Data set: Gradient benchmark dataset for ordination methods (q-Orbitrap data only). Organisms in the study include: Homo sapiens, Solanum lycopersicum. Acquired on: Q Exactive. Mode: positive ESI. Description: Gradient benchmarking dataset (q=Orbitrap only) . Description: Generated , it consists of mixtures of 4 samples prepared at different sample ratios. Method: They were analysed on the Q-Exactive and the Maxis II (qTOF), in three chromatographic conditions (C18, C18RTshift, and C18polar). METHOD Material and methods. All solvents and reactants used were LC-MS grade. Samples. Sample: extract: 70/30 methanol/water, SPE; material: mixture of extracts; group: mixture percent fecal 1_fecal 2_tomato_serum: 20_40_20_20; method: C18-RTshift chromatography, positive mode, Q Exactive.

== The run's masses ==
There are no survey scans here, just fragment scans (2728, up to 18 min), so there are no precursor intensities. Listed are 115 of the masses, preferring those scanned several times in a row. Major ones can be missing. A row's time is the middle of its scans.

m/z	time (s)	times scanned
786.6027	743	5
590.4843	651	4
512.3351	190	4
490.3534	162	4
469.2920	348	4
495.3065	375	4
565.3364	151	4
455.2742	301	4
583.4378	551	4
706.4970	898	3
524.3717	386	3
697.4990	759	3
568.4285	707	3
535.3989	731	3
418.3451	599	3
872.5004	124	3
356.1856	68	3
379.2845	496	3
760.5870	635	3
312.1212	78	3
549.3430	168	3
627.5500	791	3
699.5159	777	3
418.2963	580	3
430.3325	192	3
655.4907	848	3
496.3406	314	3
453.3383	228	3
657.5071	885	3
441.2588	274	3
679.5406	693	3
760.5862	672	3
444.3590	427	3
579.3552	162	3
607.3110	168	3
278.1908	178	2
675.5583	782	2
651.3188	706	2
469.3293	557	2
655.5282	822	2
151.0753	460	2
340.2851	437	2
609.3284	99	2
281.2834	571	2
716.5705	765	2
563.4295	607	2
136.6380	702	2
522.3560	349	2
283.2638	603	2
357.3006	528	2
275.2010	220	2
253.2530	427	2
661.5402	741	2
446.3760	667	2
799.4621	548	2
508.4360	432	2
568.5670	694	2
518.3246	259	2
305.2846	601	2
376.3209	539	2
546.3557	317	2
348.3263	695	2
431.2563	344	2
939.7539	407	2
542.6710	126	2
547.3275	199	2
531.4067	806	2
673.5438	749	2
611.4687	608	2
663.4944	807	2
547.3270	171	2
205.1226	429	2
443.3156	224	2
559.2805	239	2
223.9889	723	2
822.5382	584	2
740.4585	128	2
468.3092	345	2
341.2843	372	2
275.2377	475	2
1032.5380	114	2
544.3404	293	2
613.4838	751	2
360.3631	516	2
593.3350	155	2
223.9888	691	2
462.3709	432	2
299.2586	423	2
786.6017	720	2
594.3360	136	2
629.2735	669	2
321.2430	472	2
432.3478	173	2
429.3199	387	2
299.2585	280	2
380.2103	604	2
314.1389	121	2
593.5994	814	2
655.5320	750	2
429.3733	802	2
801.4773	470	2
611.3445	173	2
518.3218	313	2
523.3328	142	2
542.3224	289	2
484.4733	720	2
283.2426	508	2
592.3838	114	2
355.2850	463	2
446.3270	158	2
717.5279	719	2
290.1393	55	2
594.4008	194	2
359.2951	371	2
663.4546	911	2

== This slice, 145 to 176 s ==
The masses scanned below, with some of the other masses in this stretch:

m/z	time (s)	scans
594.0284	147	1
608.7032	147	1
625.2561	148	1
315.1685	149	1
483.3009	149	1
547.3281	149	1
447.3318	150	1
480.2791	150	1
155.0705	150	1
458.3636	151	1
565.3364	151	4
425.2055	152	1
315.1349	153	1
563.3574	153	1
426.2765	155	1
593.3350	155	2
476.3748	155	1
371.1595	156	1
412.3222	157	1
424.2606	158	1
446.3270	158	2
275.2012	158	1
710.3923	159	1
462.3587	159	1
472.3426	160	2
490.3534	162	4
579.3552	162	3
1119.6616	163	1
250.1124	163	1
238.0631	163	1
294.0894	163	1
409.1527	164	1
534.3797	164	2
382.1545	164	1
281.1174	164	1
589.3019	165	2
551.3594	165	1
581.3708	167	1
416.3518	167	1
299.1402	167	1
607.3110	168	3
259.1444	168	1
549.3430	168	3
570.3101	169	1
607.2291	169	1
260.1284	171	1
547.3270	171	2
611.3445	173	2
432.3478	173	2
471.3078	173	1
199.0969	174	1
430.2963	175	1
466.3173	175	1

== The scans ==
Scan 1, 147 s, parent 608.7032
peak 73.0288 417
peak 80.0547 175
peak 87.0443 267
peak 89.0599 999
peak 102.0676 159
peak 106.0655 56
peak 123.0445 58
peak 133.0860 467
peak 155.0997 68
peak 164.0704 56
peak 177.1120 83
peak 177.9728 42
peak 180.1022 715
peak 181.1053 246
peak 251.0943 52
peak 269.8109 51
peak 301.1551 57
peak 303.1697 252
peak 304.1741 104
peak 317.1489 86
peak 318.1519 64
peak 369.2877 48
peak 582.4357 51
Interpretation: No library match. No confident formula. Small ions: 123.0445 C7H7O2+, 106.0655 C7H8N+, 89.0599 C4H9O2+, 87.0443 C4H7O2+, 73.0288 C3H5O2+.

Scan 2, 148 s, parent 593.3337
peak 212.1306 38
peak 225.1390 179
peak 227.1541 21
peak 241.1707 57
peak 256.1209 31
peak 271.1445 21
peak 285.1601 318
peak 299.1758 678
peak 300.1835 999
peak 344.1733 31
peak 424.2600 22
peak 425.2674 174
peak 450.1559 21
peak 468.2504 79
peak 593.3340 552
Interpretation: Best ion formula, uncertain: C33H45N4O6+. (p = 0.57).
Candidates for C33H44N4O6 [M+H]+, with the chance of each:
CCC1=C(C)C(Cc2[nH]c(C=C3N=C(CC4NC(=O)C(C)C4CC)C(C)=C3CCC(=O)O)c(CCC(=O)O)c2C)NC1=O (in silico), p=0.17
other, p=0.83
Peaks:
225.1390 C15H17N2+
241.1707 C16H21N2+
285.1601 C17H21N2O2+
299.1758 C18H23N2O2+
300.1835 C18H24N2O2+•
425.2674 C25H35N3O3+•
468.2504 C26H34N3O5+
593.3340 C33H45N4O6+ (precursor)

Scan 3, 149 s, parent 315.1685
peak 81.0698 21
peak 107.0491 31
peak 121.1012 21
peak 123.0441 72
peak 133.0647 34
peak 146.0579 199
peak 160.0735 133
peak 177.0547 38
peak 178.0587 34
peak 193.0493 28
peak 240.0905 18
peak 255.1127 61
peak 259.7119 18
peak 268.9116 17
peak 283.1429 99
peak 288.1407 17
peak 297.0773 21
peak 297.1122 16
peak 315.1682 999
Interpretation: Best ion formula, uncertain: C16H24N2NaO3+. (p = 0.86).
Peaks:
81.0698 C6H9+
107.0491 C7H7O+
123.0441 C7H7O2+
133.0647 C9H9O+
146.0579 C7H9NNaO+
160.0735 C8H11NNaO+
177.0547 C10H9O3+
283.1429 C15H20N2NaO2+ (loss of CH4O)
315.1682 C16H24N2NaO3+ (precursor)

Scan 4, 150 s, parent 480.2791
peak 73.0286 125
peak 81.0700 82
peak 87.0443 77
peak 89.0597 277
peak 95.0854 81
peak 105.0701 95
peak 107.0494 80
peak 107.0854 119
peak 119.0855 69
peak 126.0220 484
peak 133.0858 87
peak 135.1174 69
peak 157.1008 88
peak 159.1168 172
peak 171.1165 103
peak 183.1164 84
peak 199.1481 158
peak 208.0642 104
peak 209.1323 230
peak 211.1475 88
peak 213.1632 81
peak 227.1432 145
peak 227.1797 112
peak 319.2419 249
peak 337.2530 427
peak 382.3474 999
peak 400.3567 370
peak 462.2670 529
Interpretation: The ion is C26H42NO5S+. (p = 1.00).
Peaks:
73.0286 C3H5O2+
81.0700 C6H9+
87.0443 C4H7O2+
95.0854 C7H11+
105.0701 C8H9+
107.0494 C7H7O+
107.0854 C8H11+
119.0855 C9H11+
126.0220 C2H8NO3S+
157.1008 C12H13+
159.1168 C12H15+
171.1165 C13H15+
183.1164 C14H15+
199.1481 C15H19+
208.0642 C7H14NO4S+
209.1323 C16H17+
211.1475 C16H19+
213.1632 C16H21+
227.1432 C16H19O+
227.1797 C17H23+
319.2419 C24H31+
337.2530 C24H33O+
462.2670 C26H40NO4S+ (loss of H2O)

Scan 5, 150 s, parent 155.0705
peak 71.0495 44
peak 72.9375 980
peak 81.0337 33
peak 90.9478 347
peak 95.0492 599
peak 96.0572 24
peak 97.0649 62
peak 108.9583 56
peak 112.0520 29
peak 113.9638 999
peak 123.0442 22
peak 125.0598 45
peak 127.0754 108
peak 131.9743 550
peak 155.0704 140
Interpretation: The ion is C8H11O3+. Some main peaks are unassigned, so the spectrum may be mixed.

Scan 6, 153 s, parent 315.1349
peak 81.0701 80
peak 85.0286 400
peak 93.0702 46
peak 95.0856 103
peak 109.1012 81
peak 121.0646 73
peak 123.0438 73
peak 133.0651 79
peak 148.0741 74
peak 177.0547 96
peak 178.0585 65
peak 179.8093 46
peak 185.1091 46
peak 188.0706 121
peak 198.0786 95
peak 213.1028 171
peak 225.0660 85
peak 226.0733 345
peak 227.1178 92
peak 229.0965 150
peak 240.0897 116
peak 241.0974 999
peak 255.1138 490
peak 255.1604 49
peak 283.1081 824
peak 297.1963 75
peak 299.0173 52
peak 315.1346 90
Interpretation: Likely formula C17H18N2O4 ([M+H]+, ion C17H19N2O4+). (p = 0.77).
Peaks:
81.0701 C6H9+
85.0286 C4H5O2+
93.0702 C7H9+
95.0856 C7H11+
109.1012 C8H13+
121.0646 C8H9O+
123.0438 C7H7O2+
133.0651 C9H9O+
177.0547 C10H9O3+
188.0706 C11H10NO2+
213.1028 C13H13N2O+
225.0660 C13H9N2O2+ (loss of C4H10O2)
226.0733 C13H10N2O2+•
227.1178 C14H15N2O+ (loss of C3H4O3)
229.0965 C13H13N2O2+ (loss of C4H6O2)
240.0897 C14H12N2O2+•
241.0974 C14H13N2O2+ (loss of C3H6O2)
255.1138 C15H15N2O2+ (loss of C2H4O2)
283.1081 C16H15N2O3+ (loss of CH4O)
315.1346 C17H19N2O4+ (precursor)

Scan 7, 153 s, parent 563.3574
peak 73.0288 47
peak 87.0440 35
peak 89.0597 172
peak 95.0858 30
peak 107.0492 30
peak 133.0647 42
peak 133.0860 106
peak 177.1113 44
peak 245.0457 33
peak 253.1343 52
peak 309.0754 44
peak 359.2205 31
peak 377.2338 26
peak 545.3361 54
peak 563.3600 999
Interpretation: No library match. No confident formula. Small ions: 107.0492 C7H7O+, 95.0858 C7H11+, 89.0597 C4H9O2+, 87.0440 C4H7O2+, 73.0288 C3H5O2+.

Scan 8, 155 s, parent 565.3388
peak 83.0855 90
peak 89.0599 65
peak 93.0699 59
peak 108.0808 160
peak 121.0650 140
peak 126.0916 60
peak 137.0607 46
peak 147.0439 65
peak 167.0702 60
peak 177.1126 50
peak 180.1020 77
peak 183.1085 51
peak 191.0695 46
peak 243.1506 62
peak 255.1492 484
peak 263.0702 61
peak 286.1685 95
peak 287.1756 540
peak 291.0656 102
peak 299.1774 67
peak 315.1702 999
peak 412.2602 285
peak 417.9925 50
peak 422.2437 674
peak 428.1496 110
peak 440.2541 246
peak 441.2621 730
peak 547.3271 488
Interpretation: Best ion formula, uncertain: C32H45N4O5+. This ion alone may not settle the call. (p = 0.63).
Peaks:
83.0855 C6H11+
93.0699 C7H9+
108.0808 C7H10N+
121.0650 C8H9O+
126.0916 C7H12NO+
137.0607 C8H9O2+
147.0439 C9H7O2+
167.0702 C9H11O3+
180.1020 C10H14NO2+
183.1085 C4H15N4O4+
255.1492 C16H19N2O+
263.0702 C17H11O3+
287.1756 C17H23N2O2+
291.0656 C18H11O4+
315.1702 C18H23N2O3+
412.2602 C24H34N3O3+
422.2437 C25H32N3O3+
440.2541 C25H34N3O4+
441.2621 C25H35N3O4+•
547.3271 C32H43N4O4+ (loss of H2O)

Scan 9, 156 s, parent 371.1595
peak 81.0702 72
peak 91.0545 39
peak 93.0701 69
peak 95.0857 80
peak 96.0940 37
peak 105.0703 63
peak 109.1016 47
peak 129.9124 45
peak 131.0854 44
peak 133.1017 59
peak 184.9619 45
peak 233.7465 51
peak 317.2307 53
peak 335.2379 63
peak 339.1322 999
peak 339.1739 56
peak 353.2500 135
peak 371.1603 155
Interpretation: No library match. No confident formula. Neutral losses: CH4O to 339.1322. Small ions: 105.0703 C8H9+, 95.0857 C7H11+, 93.0701 C7H9+, 81.0702 C6H9+.

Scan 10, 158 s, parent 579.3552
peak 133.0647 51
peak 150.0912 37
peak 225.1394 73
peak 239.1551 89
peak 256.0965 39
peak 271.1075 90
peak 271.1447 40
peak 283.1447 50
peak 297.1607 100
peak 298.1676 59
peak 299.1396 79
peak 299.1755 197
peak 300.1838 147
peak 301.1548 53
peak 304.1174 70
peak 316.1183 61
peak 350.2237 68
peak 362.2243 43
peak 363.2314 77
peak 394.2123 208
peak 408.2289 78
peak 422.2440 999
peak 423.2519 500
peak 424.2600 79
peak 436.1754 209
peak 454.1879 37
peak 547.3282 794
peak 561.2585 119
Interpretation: Likely formula C33H46N4O5 ([M+H]+, ion C33H47N4O5+). This scan alone may not settle the call. (p = 0.77).
Peaks:
133.0647 C9H9O+
225.1394 C15H17N2+
239.1551 C16H19N2+
271.1075 C15H15N2O3+
283.1447 C17H19N2O2+
297.1607 C18H21N2O2+
299.1396 C17H19N2O3+
299.1755 C18H23N2O2+
300.1838 C18H24N2O2+•
301.1548 C17H21N2O3+
304.1174 C16H18NO5+
316.1183 C17H18NO5+
350.2237 C22H28N3O+
363.2314 C25H31O2+
394.2123 C23H28N3O3+
408.2289 C24H30N3O3+
422.2440 C25H32N3O3+
424.2600 C25H34N3O3+
547.3282 C32H43N4O4+ (loss of CH4O)

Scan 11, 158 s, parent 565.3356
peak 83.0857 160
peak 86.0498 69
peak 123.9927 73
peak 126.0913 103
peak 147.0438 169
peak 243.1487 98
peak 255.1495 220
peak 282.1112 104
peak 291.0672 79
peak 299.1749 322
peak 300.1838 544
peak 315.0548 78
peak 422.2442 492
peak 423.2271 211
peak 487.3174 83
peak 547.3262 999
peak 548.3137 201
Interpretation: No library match. No confident formula. Neutral losses: H2O to 547.3262. Small ions: 126.0913 C7H12NO+, 83.0857 C6H11+.

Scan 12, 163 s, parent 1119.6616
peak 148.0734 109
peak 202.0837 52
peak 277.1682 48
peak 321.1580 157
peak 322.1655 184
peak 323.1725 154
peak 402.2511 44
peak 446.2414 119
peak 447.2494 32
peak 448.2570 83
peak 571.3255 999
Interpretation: The ion is C64H88N8NaO8+. This ion alone may not settle the call. Some main peaks are unassigned, so the spectrum may be mixed.

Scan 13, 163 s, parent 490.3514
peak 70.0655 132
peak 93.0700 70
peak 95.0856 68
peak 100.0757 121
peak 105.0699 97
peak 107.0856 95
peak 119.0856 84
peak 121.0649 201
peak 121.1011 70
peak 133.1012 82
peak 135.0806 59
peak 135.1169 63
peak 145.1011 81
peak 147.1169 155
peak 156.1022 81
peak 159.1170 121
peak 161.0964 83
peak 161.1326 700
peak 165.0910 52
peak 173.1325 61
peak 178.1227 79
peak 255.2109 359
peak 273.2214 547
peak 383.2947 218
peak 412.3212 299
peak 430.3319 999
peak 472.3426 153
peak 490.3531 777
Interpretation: Likely formula C29H47NO5 ([M+H]+, ion C29H48NO5+). (p = 0.89).
Candidates for C29H47NO5 [M+H]+, with the chance of each:
CC(=O)OC1CC(CO)CNC12OC1CC3C4CCC5CC(O)CCC5(C)C4CCC3(C)C1C2C (in silico), p=0.15
CC(=O)OC1CCC2(C)C(CCC3C2CCC2(C)C3CC3OC4(NCC(CO)CC4O)C(C)C32)C1 (in silico), p=0.03
other, p=0.82
Peaks:
70.0655 C4H8N+
93.0700 C7H9+
95.0856 C7H11+
100.0757 C5H10NO+
105.0699 C8H9+
107.0856 C8H11+
119.0856 C9H11+
121.0649 C8H9O+
135.0806 C9H11O+
145.1011 C11H13+
147.1169 C11H15+
156.1022 C8H14NO2+
159.1170 C12H15+
161.0964 C11H13O+
161.1326 C12H17+
165.0910 C10H13O2+
173.1325 C13H17+
178.1227 C11H16NO+
255.2109 C19H27+
273.2214 C19H29O+
383.2947 C26H39O2+
412.3212 C27H42NO2+ (loss of C2H6O3)
430.3319 C27H44NO3+ (loss of C2H4O2)
472.3426 C29H46NO4+ (loss of H2O)
490.3531 C29H48NO5+ (precursor)

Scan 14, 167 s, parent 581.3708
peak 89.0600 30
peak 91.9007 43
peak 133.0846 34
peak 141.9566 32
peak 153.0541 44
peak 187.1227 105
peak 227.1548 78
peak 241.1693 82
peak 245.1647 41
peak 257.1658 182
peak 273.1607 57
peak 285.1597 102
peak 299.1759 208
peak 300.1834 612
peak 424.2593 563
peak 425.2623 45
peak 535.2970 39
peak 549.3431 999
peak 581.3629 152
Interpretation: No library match. Candidate ion formulas, none certain: C33H49N4O5+ 0.12. Neutral losses: CH4O to 549.3431.

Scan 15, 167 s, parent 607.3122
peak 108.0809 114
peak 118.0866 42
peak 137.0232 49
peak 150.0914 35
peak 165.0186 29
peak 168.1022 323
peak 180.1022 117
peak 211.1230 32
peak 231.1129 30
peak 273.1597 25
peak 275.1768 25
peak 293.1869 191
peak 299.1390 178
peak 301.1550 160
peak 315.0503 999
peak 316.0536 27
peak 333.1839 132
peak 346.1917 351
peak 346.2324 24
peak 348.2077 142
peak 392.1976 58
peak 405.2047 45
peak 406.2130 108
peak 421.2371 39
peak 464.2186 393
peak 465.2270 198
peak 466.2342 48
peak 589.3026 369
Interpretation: Likely formula C33H42N4O7 ([M+H]+, ion C33H43N4O7+). (p = 0.78).
Peaks:
108.0809 C7H10N+
118.0866 C5H12NO2+
137.0232 C7H5O3+
168.1022 C9H14NO2+
180.1022 C10H14NO2+
293.1869 C16H25N2O3+
299.1390 C17H19N2O3+
301.1550 C17H21N2O3+
315.0503 C16H11O7+
333.1839 C21H23N3O+•
346.1917 C22H24N3O+
348.2077 C22H26N3O+
392.1976 C23H26N3O3+
406.2130 C24H28N3O3+
464.2186 C26H30N3O5+
465.2270 C28H33O6+
466.2342 C26H32N3O5+
589.3026 C33H41N4O6+ (loss of H2O)

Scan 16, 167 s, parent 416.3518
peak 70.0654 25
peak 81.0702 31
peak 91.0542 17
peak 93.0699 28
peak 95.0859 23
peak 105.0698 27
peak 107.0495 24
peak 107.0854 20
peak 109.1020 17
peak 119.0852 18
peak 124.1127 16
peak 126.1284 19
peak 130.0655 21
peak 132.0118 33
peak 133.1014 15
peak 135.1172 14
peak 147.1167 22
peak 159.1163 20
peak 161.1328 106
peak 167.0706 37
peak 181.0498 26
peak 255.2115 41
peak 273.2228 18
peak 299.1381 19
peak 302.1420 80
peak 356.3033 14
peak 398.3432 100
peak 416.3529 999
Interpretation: [M+H]+ of C27H45NO2; probably Tomatidine, CC1CCC2(NC1)OC1CC3C4CCC5CC(O)CCC5(C)C4CCC3(C)C1C2C or a near isomer. (p = 0.88). Class: Steroids and steroid derivatives.
Candidates for C27H45NO2 [M+H]+, with the chance of each:
Tomatidine, CC1CCC2(NC1)OC1CC3C4CCC5CC(O)CCC5(C)C4CCC3(C)C1C2C, p=0.45
other, p=0.55
Peaks:
70.0654 C4H8N+
81.0702 C6H9+
91.0542 C7H7+
93.0699 C7H9+
95.0859 C7H11+
105.0698 C8H9+
107.0495 C7H7O+
107.0854 C8H11+
109.1020 C8H13+
119.0852 C9H11+
124.1127 C8H14N+
126.1284 C8H16N+
130.0655 C9H8N+
147.1167 C11H15+
159.1163 C12H15+
161.1328 C12H17+
255.2115 C19H27+
398.3432 C27H44NO+ (loss of H2O)
416.3529 C27H46NO2+ (precursor)

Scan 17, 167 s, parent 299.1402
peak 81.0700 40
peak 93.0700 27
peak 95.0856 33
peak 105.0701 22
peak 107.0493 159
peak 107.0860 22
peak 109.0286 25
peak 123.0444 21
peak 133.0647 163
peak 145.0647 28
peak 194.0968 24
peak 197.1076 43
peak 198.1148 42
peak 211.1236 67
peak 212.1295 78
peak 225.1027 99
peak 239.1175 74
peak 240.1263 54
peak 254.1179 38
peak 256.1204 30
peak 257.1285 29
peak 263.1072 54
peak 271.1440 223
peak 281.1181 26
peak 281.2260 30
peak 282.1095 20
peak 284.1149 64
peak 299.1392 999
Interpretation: Best ion formula, uncertain: C17H19N2O3+. The call may need more than this one scan. (p = 0.63).
Peaks:
81.0700 C6H9+
93.0700 C7H9+
95.0856 C7H11+
105.0701 C8H9+
107.0493 C7H7O+
107.0860 C8H11+
109.0286 C6H5O2+
123.0444 C7H7O2+
133.0647 C9H9O+
145.0647 C10H9O+
194.0968 C14H12N+
197.1076 C13H13N2+
198.1148 C13H14N2+•
211.1236 C14H15N2+ (loss of C3H4O3)
225.1027 C14H13N2O+ (loss of C3H6O2)
239.1175 C15H15N2O+ (loss of C2H4O2)
240.1263 C15H16N2O+•
254.1179 C16H16NO2+ (loss of CH3NO)
256.1204 C15H16N2O2+•
257.1285 C15H17N2O2+ (loss of C2H2O)
271.1440 C16H19N2O2+ (loss of CO)
284.1149 C16H16N2O3+•
299.1392 C17H19N2O3+ (precursor)

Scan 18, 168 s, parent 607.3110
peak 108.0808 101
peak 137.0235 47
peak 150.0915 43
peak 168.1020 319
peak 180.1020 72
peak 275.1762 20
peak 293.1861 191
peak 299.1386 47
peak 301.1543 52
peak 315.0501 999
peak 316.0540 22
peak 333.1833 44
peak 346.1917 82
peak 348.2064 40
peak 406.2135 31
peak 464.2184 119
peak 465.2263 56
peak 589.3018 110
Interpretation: Likely formula C33H42N4O7 ([M+H]+, ion C33H43N4O7+). (p = 0.79).
Peaks:
108.0808 C7H10N+
137.0235 C7H5O3+
150.0915 C9H12NO+
168.1020 C9H14NO2+
180.1020 C10H14NO2+
293.1861 C16H25N2O3+
299.1386 C17H19N2O3+
301.1543 C17H21N2O3+
315.0501 C16H11O7+
346.1917 C22H24N3O+
464.2184 C26H30N3O5+
589.3018 C33H41N4O6+ (loss of H2O)

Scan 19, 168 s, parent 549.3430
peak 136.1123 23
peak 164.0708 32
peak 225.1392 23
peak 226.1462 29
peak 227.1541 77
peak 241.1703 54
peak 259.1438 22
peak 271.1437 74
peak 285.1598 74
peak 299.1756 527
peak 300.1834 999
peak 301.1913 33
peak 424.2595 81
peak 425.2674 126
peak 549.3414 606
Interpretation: Best ion formula, uncertain: C32H45N4O4+. (p = 0.86). Class: Tetrapyrroles and derivatives. This scan alone may not settle the call.
Peaks:
227.1541 C15H19N2+
241.1703 C16H21N2+
271.1437 C16H19N2O2+
285.1598 C17H21N2O2+
299.1756 C18H23N2O2+
300.1834 C18H24N2O2+•
424.2595 C25H34N3O3+
425.2674 C25H35N3O3+•
549.3414 C32H45N4O4+ (precursor)

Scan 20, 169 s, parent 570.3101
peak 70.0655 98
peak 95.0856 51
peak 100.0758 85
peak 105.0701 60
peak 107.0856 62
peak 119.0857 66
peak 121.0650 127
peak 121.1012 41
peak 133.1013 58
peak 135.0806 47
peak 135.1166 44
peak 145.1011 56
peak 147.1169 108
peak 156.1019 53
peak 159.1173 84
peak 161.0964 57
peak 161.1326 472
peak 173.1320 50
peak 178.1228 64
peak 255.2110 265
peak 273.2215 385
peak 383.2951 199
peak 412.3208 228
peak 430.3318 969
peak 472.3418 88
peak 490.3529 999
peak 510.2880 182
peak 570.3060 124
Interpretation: Likely formula C29H47NO8S ([M+H]+, ion C29H48NO8S+). (p = 0.83).
Peaks:
70.0655 C4H8N+
95.0856 C7H11+
100.0758 C5H10NO+
105.0701 C8H9+
107.0856 C8H11+
119.0857 C9H11+
121.0650 C8H9O+
135.0806 C9H11O+
145.1011 C11H13+
147.1169 C11H15+
156.1019 C8H14NO2+
159.1173 C12H15+
161.0964 C11H13O+
161.1326 C12H17+
173.1320 C13H17+
178.1228 C11H16NO+
255.2110 C19H27+
273.2215 C19H29O+
383.2951 C26H39O2+
412.3208 C27H42NO2+
430.3318 C27H44NO3+
472.3418 C29H46NO4+ (loss of H2O4S)
490.3529 C29H48NO5+ (loss of SO3)
510.2880 C27H44NO6S+ (loss of C2H4O2)
570.3060 C29H48NO8S+ (precursor)

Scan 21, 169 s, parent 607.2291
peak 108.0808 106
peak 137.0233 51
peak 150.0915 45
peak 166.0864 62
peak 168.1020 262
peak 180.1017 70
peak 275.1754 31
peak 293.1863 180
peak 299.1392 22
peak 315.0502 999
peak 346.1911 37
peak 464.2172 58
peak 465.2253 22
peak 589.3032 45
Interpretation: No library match. Candidate ion formulas, none certain: C32H35N2O10+ 0.10. Small ions: 108.0808 C7H10N+.

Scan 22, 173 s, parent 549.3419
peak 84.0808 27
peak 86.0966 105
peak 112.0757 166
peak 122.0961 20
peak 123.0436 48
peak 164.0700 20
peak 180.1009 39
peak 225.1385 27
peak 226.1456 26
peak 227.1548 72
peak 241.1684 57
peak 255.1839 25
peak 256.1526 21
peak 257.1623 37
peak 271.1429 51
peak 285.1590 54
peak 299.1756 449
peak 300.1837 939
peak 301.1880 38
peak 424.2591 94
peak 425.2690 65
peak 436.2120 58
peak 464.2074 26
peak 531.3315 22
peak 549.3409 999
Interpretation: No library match. No confident formula. Small ions: 112.0757 C6H10NO+, 86.0966 C5H12N+.

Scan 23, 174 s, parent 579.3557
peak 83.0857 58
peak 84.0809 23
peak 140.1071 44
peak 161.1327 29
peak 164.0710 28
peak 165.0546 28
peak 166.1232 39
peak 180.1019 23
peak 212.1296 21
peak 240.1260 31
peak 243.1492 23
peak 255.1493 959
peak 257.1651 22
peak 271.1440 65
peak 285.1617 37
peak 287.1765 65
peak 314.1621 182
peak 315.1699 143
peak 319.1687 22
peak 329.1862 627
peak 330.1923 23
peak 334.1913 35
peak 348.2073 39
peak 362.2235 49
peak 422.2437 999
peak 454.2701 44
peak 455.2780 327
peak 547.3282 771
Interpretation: Likely formula C33H46N4O5 ([M+H]+, ion C33H47N4O5+). (p = 0.88). Class: Tetrapyrroles and derivatives.
Peaks:
83.0857 C6H11+
140.1071 C8H14NO+
255.1493 C16H19N2O+
271.1440 C16H19N2O2+
287.1765 C17H23N2O2+
314.1621 C18H22N2O3+•
315.1699 C18H23N2O3+
329.1862 C19H25N2O3+
362.2235 C23H28N3O+
422.2437 C25H32N3O3+
454.2701 C26H36N3O4+
547.3282 C32H43N4O4+ (loss of CH4O)

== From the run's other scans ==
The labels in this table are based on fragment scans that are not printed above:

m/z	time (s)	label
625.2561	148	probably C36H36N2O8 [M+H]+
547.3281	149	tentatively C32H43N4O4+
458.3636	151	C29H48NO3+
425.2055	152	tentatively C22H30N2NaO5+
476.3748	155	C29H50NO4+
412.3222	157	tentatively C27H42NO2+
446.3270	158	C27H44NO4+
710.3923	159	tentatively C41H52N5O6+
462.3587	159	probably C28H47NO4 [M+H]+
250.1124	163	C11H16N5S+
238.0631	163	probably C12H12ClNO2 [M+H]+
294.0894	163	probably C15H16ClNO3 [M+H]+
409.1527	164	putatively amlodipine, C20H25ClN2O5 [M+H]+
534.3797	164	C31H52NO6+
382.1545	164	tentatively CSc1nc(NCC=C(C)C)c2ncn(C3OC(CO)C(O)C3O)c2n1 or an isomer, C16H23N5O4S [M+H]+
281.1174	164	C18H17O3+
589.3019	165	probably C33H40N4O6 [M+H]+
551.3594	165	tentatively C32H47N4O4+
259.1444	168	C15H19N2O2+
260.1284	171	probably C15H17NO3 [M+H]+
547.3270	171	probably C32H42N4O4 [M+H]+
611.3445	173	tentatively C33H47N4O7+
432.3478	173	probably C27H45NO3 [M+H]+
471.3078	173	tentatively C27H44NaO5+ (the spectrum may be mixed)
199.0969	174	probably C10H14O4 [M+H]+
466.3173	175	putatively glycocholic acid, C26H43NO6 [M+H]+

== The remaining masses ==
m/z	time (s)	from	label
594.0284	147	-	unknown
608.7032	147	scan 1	unknown
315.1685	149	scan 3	tentatively C16H24N2NaO3+
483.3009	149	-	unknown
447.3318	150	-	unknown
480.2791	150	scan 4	C26H42NO5S+
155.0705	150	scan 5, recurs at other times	probably C8H11O3+ (the spectrum may be mixed) (perhaps background, or a peak's tail)
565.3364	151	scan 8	tentatively C32H45N4O5+
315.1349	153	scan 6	probably C17H18N2O4 [M+H]+
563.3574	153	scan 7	unknown
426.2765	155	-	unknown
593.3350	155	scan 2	tentatively C33H45N4O6+
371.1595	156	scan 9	unknown
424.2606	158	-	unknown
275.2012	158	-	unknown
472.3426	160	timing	probably [M+H-H2O]+ of the molecule that gives 490.3534 (C29H47NO5)
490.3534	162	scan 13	probably C29H47NO5 [M+H]+
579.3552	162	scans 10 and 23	probably C33H46N4O5 [M+H]+
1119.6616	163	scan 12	probably C64H88N8NaO8+ (the spectrum may be mixed)
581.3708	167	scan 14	unknown
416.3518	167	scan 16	likely Tomatidine or an isomer, C27H45NO2 [M+H]+
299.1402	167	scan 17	tentatively C17H19N2O3+
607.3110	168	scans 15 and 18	probably C33H42N4O7 [M+H]+
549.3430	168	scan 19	tentatively C32H45N4O4+
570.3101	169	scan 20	probably C29H47NO8S [M+H]+
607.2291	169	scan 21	unknown
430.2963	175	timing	probably [M+H-2H2O]+ of the molecule that gives 466.3173 (putatively glycocholic acid)

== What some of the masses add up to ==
- At 162 s, 2 masses probably come from one molecule, C29H47NO5: 490.3534 [M+H]+ and 472.3426 [M+H-H2O]+.
- At 175 s, 2 masses probably come from one molecule, putatively glycocholic acid (C26H43NO6): 466.3173 [M+H]+ and 430.2963 [M+H-2H2O]+.